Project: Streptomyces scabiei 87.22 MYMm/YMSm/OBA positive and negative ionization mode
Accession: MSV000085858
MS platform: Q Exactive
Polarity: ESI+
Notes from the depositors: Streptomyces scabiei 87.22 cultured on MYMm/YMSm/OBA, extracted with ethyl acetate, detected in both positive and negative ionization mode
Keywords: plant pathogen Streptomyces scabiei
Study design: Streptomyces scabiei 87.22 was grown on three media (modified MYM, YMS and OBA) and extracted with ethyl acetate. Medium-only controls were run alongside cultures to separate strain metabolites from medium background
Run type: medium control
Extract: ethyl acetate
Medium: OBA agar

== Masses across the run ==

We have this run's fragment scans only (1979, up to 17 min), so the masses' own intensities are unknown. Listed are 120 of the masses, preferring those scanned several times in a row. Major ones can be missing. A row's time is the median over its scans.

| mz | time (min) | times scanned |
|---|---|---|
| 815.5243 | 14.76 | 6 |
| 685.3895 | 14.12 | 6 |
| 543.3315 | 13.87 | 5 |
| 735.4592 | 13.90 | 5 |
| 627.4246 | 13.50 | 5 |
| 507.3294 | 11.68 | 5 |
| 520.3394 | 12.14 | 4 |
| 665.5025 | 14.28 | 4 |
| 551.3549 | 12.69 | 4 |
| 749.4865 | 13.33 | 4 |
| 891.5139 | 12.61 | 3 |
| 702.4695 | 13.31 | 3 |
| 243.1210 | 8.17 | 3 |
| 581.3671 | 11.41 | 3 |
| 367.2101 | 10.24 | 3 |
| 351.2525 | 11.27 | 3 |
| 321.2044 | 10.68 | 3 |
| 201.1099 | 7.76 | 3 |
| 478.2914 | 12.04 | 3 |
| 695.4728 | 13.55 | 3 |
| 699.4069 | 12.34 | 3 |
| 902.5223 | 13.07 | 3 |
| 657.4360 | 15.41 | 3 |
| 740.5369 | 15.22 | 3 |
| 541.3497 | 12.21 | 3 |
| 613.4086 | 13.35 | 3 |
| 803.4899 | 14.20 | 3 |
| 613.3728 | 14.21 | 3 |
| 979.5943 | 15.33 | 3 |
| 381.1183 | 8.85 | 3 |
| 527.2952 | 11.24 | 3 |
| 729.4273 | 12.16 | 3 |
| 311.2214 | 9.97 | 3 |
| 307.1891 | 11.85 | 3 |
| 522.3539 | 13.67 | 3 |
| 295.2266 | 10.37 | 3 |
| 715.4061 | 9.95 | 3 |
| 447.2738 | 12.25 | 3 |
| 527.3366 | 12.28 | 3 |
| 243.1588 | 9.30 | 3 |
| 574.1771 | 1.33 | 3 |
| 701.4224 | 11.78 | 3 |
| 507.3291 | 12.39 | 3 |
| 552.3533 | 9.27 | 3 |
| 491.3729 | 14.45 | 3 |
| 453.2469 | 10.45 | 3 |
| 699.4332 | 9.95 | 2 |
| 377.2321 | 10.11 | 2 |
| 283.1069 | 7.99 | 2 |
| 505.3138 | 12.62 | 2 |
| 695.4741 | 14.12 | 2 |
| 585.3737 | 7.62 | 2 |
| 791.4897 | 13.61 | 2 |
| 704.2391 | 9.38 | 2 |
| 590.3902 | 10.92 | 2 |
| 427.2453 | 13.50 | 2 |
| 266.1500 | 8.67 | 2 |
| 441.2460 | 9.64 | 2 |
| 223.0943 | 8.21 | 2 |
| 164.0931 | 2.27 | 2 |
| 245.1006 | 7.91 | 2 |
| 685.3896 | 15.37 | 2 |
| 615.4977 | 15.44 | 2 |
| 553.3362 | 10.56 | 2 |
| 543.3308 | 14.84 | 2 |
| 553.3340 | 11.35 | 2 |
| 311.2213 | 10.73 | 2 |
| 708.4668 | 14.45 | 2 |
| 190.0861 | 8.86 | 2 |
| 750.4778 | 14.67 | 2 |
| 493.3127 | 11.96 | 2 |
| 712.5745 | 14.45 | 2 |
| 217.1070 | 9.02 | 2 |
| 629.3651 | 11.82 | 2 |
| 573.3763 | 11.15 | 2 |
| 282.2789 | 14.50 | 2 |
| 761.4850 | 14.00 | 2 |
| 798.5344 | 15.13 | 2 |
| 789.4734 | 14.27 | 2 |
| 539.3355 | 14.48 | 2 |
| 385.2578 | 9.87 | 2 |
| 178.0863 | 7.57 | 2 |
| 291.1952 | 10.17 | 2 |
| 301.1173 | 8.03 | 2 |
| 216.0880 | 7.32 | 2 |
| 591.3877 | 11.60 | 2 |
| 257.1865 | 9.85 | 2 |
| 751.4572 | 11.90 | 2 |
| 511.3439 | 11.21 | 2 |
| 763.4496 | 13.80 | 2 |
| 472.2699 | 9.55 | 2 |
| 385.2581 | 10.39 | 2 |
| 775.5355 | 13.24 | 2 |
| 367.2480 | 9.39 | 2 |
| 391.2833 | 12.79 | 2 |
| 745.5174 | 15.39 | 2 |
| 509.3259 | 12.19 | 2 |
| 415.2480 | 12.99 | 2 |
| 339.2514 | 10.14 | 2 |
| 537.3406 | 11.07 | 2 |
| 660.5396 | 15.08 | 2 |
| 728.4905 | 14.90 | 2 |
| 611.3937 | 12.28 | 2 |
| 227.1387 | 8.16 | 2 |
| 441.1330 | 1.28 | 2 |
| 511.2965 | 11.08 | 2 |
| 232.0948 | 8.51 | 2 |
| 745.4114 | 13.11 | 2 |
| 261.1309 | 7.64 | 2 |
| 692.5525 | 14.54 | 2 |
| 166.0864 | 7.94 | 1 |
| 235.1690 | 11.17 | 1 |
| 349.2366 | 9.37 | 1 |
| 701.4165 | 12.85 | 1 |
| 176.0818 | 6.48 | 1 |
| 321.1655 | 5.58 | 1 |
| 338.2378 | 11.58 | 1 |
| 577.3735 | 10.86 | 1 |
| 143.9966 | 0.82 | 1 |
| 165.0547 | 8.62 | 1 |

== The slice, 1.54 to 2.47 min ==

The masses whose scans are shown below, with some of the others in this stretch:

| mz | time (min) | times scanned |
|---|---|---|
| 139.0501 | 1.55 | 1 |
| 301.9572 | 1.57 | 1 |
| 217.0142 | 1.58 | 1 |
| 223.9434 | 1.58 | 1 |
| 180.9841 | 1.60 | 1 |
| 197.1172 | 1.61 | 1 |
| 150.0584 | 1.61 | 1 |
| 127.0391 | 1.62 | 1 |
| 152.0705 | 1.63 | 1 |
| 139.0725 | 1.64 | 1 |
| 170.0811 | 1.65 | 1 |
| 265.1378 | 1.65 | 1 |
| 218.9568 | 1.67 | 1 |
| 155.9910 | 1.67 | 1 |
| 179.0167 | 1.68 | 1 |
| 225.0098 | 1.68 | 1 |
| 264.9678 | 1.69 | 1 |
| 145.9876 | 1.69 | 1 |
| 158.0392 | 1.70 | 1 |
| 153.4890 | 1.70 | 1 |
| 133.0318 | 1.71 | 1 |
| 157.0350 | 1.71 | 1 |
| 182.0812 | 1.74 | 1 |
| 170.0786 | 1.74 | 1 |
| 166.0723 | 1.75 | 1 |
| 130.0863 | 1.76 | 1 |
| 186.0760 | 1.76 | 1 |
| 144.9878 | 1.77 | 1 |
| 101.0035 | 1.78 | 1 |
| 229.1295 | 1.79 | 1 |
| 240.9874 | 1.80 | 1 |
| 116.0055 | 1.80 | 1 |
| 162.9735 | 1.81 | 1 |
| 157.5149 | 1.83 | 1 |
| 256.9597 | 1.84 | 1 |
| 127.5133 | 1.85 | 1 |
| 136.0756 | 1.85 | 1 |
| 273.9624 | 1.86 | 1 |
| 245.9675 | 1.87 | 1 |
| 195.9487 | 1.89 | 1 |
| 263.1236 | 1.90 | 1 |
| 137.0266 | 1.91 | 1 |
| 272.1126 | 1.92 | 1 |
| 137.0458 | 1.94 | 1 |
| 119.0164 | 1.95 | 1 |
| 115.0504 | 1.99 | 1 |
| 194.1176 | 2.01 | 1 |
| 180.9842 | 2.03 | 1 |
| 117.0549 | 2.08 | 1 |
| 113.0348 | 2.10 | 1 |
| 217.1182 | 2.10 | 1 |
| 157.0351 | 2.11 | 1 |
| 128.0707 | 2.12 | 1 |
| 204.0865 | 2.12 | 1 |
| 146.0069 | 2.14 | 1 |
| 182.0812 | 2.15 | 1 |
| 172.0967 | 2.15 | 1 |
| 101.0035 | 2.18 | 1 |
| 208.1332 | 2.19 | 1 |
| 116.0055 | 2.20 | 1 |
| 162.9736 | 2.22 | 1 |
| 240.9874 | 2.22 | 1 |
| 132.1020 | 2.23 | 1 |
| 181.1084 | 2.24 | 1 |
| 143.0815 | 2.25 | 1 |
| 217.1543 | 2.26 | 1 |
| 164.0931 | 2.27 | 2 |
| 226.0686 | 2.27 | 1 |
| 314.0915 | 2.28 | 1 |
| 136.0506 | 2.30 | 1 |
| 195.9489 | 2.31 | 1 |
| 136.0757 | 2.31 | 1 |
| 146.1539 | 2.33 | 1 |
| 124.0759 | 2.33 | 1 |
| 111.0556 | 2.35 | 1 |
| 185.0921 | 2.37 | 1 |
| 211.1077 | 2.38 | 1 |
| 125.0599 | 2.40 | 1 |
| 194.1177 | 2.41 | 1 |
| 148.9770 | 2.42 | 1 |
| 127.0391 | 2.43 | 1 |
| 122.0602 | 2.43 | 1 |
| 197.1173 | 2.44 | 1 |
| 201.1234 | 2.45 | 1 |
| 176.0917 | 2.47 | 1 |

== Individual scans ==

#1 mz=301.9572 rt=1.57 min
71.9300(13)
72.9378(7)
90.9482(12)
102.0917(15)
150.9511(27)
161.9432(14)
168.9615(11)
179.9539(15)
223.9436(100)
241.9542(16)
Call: Likely inorganic or metal-containing ion.

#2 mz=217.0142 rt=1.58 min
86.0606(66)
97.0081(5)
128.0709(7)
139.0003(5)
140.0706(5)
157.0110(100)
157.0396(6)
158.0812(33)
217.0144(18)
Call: Tentative composition C6H10NaO5S+. The call may need more than this one scan.

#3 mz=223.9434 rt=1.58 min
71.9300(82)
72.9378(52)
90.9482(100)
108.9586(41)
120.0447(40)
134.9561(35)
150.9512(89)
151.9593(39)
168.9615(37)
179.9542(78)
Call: Likely inorganic or metal-containing ion.

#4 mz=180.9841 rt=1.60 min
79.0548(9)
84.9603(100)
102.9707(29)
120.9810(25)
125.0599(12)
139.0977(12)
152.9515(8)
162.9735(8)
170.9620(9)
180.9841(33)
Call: Likely calcium adduct ion: CaC3H9O4S+.

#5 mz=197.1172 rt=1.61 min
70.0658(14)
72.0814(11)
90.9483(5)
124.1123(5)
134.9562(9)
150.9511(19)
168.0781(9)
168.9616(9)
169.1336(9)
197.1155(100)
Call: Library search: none. No formula scored well. By mass alone: 124.1123 C8H14N+.

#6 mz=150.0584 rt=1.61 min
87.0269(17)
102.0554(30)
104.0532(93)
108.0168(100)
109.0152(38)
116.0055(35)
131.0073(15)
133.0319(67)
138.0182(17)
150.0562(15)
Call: The ion is C5H12NO2S+.

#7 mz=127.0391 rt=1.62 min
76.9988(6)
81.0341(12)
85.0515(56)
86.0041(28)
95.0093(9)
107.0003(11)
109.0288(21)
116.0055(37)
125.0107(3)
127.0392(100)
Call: The ion is C6H7O3+.

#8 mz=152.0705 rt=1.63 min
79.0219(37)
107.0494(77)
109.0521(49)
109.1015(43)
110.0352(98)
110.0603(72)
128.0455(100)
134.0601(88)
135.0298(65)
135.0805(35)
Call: Ion C8H10NO2+, likely [M+H]+ of C8H9NO2; structure open.

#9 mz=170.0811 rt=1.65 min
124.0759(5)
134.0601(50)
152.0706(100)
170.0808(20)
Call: Likely pyridoxine, Cc1ncc(CO)c(CO)c1O (C8H11NO3, [M+H]+). Likely class: Pyridines and derivatives.
Possible structures for C8H11NO3 [M+H]+ (probability):
0.89 pyridoxine, Cc1ncc(CO)c(CO)c1O
0.11 none of these

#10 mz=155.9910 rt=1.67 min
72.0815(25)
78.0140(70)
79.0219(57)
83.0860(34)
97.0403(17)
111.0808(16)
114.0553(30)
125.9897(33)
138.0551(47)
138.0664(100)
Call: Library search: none. No formula scored well.

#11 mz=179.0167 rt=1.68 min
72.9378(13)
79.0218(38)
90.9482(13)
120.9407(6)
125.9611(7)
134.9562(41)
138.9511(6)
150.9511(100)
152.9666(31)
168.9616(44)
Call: Likely inorganic or metal-containing ion.

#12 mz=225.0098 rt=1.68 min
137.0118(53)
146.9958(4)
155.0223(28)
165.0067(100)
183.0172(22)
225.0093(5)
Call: Tentative composition C7H10KN2O2S+.

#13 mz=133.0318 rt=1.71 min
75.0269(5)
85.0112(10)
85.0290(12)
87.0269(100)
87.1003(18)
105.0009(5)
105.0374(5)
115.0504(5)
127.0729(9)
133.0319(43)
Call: Ion C5H9O2S+, likely [M+H]+ of C5H8O2S; structure open.
Possible structures for C5H8O2S [M+H]+ (probability):
0.49 3-methylsulfanyloxolan-2-one, CSC1CCOC1=O
0.04 C=CCOC(=O)SC (in silico)
0.47 none of these

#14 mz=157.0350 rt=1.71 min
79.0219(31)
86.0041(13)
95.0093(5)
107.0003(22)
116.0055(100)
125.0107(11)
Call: Tentative composition C4H13O2S2+. The call may need more than this one scan. Some main peaks are unassigned, so the spectrum may be mixed.

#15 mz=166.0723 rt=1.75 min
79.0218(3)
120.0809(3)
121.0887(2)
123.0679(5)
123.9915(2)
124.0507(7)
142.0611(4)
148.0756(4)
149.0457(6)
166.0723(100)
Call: Ion C6H8N5O+, likely [M+H]+ of C6H7N5O; structure open.

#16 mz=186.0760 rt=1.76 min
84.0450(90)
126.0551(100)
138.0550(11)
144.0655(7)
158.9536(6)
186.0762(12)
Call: The ion is C8H12NO4+.
Possible structures (probability):
0.06 CC(=O)NC1C2OCC(O2)C(O)C1O as [M+H-H2O]+
0.05 N-acetylglucosamine, CC(=O)NC1C(O)OC(CO)C(O)C1O as [M+H-2H2O]+
0.03 CC(=O)NC1=CC(O)C(CO)OC1O as [M+H-H2O]+
0.86 none of these

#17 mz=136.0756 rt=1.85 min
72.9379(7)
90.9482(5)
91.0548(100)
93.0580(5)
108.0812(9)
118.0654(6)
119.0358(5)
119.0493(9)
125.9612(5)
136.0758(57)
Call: The ion is C8H10NO+. Likely class: Phenols.

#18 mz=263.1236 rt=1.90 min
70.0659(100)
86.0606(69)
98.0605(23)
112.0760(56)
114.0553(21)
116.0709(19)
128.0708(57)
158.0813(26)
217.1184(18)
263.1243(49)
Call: Ion C10H19N2O6+, likely [M+H]+ of C10H18N2O6; structure open. Likely class: Carboxylic acids and derivatives.

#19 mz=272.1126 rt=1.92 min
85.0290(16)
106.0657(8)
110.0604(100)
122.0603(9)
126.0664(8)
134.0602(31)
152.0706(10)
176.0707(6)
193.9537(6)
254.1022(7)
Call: Ion C12H18NO6+, likely [M+H]+ of C12H17NO6; structure open.
Possible structures for C12H17NO6 [M+H]+ (probability):
0.19 2-(4-hydroxyanilino)-6-(hydroxymethyl)oxane-3,4,5-triol, OCC1OC(Nc2ccc(O)cc2)C(O)C(O)C1O
0.08 P-aminophenyl-alpha-galactopyranoside, Nc1ccc(OC2OC(CO)C(O)C(O)C2O)cc1
0.73 none of these

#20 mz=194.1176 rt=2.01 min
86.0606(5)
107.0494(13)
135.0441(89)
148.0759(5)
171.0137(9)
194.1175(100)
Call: The ion is C11H16NO2+.

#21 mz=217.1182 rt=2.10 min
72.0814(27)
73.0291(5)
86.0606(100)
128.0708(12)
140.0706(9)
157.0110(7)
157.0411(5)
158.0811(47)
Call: Ion C9H17N2O4+, likely [M+H]+ of C9H16N2O4; structure open.
Possible structures for C9H16N2O4 [M+H]+ (probability):
0.16 CC(=O)NCCCC(=O)NC(C)C(=O)O (in silico)
0.84 none of these

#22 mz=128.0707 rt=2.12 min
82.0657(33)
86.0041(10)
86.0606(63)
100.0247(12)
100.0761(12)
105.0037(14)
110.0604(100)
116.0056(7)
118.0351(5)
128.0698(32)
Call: The ion is C6H10NO2+. May be an in-source fragment.

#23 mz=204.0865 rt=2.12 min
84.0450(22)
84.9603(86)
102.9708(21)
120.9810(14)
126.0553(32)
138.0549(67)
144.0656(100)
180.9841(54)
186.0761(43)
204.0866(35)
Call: The ion is C8H14NO5+.
Possible structures for C8H15NO6 [M+H-H2O]+ (probability):
0.10 N-acetylglucosamine, CC(=O)NC1C(O)OC(CO)C(O)C1O
0.09 N-Acetyl-D-Mannosamine, CC(=O)NC(C=O)C(O)C(O)C(O)CO
0.05 CC(=O)NC1C(O)C(O)OC(CO)C1O
0.76 none of these

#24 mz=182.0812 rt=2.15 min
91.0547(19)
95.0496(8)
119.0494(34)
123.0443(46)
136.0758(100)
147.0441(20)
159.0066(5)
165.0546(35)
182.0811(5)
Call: [M+H]+, C9H11NO3, NC(Cc1ccc(O)cc1)C(=O)O, Tyrosine [level 2] Isomers are not excluded.

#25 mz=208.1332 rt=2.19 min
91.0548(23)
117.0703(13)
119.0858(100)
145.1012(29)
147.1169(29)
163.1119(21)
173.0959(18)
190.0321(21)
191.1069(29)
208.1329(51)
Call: The ion is C12H18NO2+.

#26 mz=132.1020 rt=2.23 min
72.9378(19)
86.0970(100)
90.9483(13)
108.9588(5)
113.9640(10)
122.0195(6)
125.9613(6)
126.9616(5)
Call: Ion C6H14NO2+, likely [M+H]+ of C6H13NO2; structure open. Likely class: Carboxylic acids and derivatives.
Possible structures for C6H13NO2 [M+H]+ (probability):
0.33 Leucine, CC(C)CC(N)C(=O)O
0.06 Isoleucine, CCC(C)C(N)C(=O)O
0.61 none of these

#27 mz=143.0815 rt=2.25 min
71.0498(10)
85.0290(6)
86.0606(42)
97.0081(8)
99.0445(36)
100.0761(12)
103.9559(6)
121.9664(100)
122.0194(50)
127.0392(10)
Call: The ion is C6H11N2O2+. Some main peaks are unassigned, so the spectrum may be mixed.

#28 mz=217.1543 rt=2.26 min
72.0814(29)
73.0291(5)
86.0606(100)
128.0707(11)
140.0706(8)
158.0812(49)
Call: Ion C10H21N2O3+, likely [M+H]+ of C10H20N2O3; structure open. Likely class: Carboxylic acids and derivatives.

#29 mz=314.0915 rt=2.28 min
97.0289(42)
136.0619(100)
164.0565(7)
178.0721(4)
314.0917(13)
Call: Putatively 5'-Deoxy-5'-(methylsulfinyl)adenosine (C11H15N5O4S, [M+H]+): CS(=O)CC1OC(n2cnc3c(N)ncnc32)C(O)C1O. Belongs to Nucleosides, nucleotides, and analogues / 5'-deoxyribonucleosides.

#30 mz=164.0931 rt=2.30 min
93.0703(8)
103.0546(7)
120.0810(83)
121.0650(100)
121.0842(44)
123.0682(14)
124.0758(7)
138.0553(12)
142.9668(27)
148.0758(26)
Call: The ion is C7H10N5+. A better scan would help confirm this. Some main peaks are unassigned, so the spectrum may be mixed.

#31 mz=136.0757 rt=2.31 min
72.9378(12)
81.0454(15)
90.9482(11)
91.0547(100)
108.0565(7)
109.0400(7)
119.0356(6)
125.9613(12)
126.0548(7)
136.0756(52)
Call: The ion is C8H10NO+.

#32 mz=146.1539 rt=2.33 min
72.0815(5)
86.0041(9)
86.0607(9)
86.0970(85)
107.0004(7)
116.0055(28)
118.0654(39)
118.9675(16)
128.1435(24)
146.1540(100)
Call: Ion C8H20NO+, likely [M+H]+ of C8H19NO; structure open.

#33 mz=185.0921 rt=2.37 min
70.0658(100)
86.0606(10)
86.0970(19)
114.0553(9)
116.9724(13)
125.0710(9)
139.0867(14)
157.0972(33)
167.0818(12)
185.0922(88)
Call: The ion is C8H13N2O3+.
Possible structures for C8H12N2O3 [M+H]+ (probability):
0.16 O=C1NC(CO)C(=O)N2CCCC12
0.84 none of these

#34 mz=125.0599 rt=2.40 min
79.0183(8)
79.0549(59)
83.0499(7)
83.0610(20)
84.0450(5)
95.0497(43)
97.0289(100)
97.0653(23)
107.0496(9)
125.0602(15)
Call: Ion C7H9O2+, likely [M+H]+ of C7H8O2; structure open.

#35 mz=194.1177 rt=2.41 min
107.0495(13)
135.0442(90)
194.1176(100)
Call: [M]+ of C11H16NO2; a weak lead is (4-carboxyphenyl)methyl-trimethylazanium, C[N+](C)(C)Cc1ccc(C(=O)O)cc1 or something close to it.
Possible structures for C11H16NO2 [M]+ (probability):
0.45 (4-carboxyphenyl)methyl-trimethylazanium, C[N+](C)(C)Cc1ccc(C(=O)O)cc1
0.06 (3-carboxyphenyl)methyl-trimethylazanium, C[N+](C)(C)Cc1cccc(C(=O)O)c1
0.49 none of these

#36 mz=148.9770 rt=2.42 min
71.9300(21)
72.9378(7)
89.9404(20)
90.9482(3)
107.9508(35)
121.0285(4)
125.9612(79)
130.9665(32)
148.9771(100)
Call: Likely iron adduct ion: FeC2H7NO3+.

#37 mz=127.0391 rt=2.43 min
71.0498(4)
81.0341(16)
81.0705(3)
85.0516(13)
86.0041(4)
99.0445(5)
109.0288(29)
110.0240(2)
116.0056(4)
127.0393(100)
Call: The ion is C6H7O3+. Likely class: Phenols. A better scan would help confirm this.

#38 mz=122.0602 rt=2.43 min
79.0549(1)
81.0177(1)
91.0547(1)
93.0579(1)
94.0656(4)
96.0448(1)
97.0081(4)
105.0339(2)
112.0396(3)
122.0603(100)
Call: The ion is C7H8NO+.

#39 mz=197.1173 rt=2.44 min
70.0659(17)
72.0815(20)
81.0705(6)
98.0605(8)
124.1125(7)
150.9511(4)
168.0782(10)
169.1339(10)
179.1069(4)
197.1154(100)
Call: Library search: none. No formula scored well. Mass differences fit H2O to 179.1069. By mass alone: 124.1125 C8H14N+, 81.0705 C6H9+.

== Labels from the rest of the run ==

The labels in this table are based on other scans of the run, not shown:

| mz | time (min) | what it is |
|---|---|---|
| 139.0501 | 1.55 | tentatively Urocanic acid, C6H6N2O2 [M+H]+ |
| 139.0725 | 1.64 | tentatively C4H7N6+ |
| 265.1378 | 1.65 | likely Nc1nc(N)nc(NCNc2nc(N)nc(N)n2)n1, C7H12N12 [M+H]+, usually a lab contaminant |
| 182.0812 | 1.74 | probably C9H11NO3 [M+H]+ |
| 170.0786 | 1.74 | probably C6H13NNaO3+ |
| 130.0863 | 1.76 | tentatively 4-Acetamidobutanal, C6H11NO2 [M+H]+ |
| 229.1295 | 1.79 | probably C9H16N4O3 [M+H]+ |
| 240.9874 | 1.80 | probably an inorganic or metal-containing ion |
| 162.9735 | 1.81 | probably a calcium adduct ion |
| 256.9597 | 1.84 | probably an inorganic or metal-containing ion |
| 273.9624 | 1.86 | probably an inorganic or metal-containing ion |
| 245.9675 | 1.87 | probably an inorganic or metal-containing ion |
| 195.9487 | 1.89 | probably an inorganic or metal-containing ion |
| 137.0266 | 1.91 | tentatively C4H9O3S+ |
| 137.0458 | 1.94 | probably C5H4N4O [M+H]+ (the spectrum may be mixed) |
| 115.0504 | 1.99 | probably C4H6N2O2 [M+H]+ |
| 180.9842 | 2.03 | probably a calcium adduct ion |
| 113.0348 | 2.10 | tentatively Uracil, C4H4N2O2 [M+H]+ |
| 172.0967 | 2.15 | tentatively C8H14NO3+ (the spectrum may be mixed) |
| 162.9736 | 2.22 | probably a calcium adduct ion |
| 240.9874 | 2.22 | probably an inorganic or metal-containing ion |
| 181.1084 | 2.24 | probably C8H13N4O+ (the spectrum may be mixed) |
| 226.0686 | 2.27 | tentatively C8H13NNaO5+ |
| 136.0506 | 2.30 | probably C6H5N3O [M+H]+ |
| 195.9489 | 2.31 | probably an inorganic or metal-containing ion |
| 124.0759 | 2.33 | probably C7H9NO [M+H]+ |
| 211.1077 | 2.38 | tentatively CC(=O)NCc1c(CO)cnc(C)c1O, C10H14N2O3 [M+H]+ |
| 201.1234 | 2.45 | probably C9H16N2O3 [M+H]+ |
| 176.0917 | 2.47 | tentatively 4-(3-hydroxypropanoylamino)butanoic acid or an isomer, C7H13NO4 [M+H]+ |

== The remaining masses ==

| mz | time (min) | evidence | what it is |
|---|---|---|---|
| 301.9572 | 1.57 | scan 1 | probably an inorganic or metal-containing ion |
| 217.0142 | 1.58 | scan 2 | tentatively C6H10NaO5S+ |
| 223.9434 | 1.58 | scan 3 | probably an inorganic or metal-containing ion |
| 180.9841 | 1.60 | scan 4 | probably a calcium adduct ion |
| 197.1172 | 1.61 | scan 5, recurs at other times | no label (perhaps background, or a peak's tail) |
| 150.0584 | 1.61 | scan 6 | probably C5H12NO2S+ |
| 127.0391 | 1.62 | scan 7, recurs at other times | probably C6H7O3+ (perhaps background, or a peak's tail) |
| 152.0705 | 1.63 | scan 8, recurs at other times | probably C8H9NO2 [M+H]+ (perhaps background, or a peak's tail) |
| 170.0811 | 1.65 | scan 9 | likely pyridoxine, C8H11NO3 [M+H]+ |
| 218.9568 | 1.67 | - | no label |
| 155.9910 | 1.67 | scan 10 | no label |
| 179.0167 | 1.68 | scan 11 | probably an inorganic or metal-containing ion |
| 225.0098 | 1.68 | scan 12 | tentatively C7H10KN2O2S+ |
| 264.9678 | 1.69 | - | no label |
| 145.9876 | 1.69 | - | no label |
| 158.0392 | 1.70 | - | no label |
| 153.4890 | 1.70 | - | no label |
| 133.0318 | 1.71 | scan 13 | probably C5H8O2S [M+H]+ |
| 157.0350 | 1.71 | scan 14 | tentatively C4H13O2S2+ (the spectrum may be mixed) |
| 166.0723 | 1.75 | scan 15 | probably C6H7N5O [M+H]+ |
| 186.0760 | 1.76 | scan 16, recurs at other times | C8H12NO4+ (perhaps background, or a peak's tail) |
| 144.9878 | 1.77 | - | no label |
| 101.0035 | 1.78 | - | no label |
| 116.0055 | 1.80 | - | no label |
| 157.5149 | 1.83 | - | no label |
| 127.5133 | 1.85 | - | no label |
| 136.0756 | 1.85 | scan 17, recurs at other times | C8H10NO+ (perhaps background, or a peak's tail) |
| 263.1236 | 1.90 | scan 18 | probably C10H18N2O6 [M+H]+ |
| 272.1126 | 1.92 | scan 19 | probably C12H17NO6 [M+H]+ |
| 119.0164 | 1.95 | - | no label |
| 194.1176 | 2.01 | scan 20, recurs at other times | C11H16NO2+ (perhaps background, or a peak's tail) |
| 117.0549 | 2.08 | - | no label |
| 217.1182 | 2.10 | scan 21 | probably C9H16N2O4 [M+H]+ |
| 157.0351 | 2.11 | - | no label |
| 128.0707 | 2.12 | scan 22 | C6H10NO2+ |
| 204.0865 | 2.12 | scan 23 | C8H14NO5+ |
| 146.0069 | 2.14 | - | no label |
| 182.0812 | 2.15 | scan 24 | putatively Tyrosine, C9H11NO3 [M+H]+ |
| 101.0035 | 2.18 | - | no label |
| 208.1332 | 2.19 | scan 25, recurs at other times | C12H18NO2+ (perhaps background, or a peak's tail) |
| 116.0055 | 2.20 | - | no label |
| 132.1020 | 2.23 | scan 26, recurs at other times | probably C6H13NO2 [M+H]+ (perhaps background, or a peak's tail) |
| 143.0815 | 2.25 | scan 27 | probably C6H11N2O2+ (the spectrum may be mixed) |
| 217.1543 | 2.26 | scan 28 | probably C10H20N2O3 [M+H]+ |
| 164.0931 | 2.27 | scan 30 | probably C7H10N5+ (the spectrum may be mixed) |
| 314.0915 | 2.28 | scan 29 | putatively 5'-Deoxy-5'-(methylsulfinyl)adenosine, C11H15N5O4S [M+H]+ |
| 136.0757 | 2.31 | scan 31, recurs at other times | C8H10NO+ (perhaps background, or a peak's tail) |
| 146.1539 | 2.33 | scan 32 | probably C8H19NO [M+H]+ |
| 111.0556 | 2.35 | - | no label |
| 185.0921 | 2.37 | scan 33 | C8H13N2O3+ |
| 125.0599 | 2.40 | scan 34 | probably C7H8O2 [M+H]+ |
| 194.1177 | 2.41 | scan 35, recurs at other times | tentatively (4-carboxyphenyl)methyl-trimethylazanium or an isomer, C11H16NO2 [M]+, usually a lab contaminant (perhaps background, or a peak's tail) |
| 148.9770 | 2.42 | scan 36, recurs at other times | probably an iron adduct ion (perhaps background, or a peak's tail) |
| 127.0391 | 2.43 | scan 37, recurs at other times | probably C6H7O3+ (perhaps background, or a peak's tail) |
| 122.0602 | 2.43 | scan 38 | C7H8NO+ |
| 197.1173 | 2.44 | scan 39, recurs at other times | no label (perhaps background, or a peak's tail) |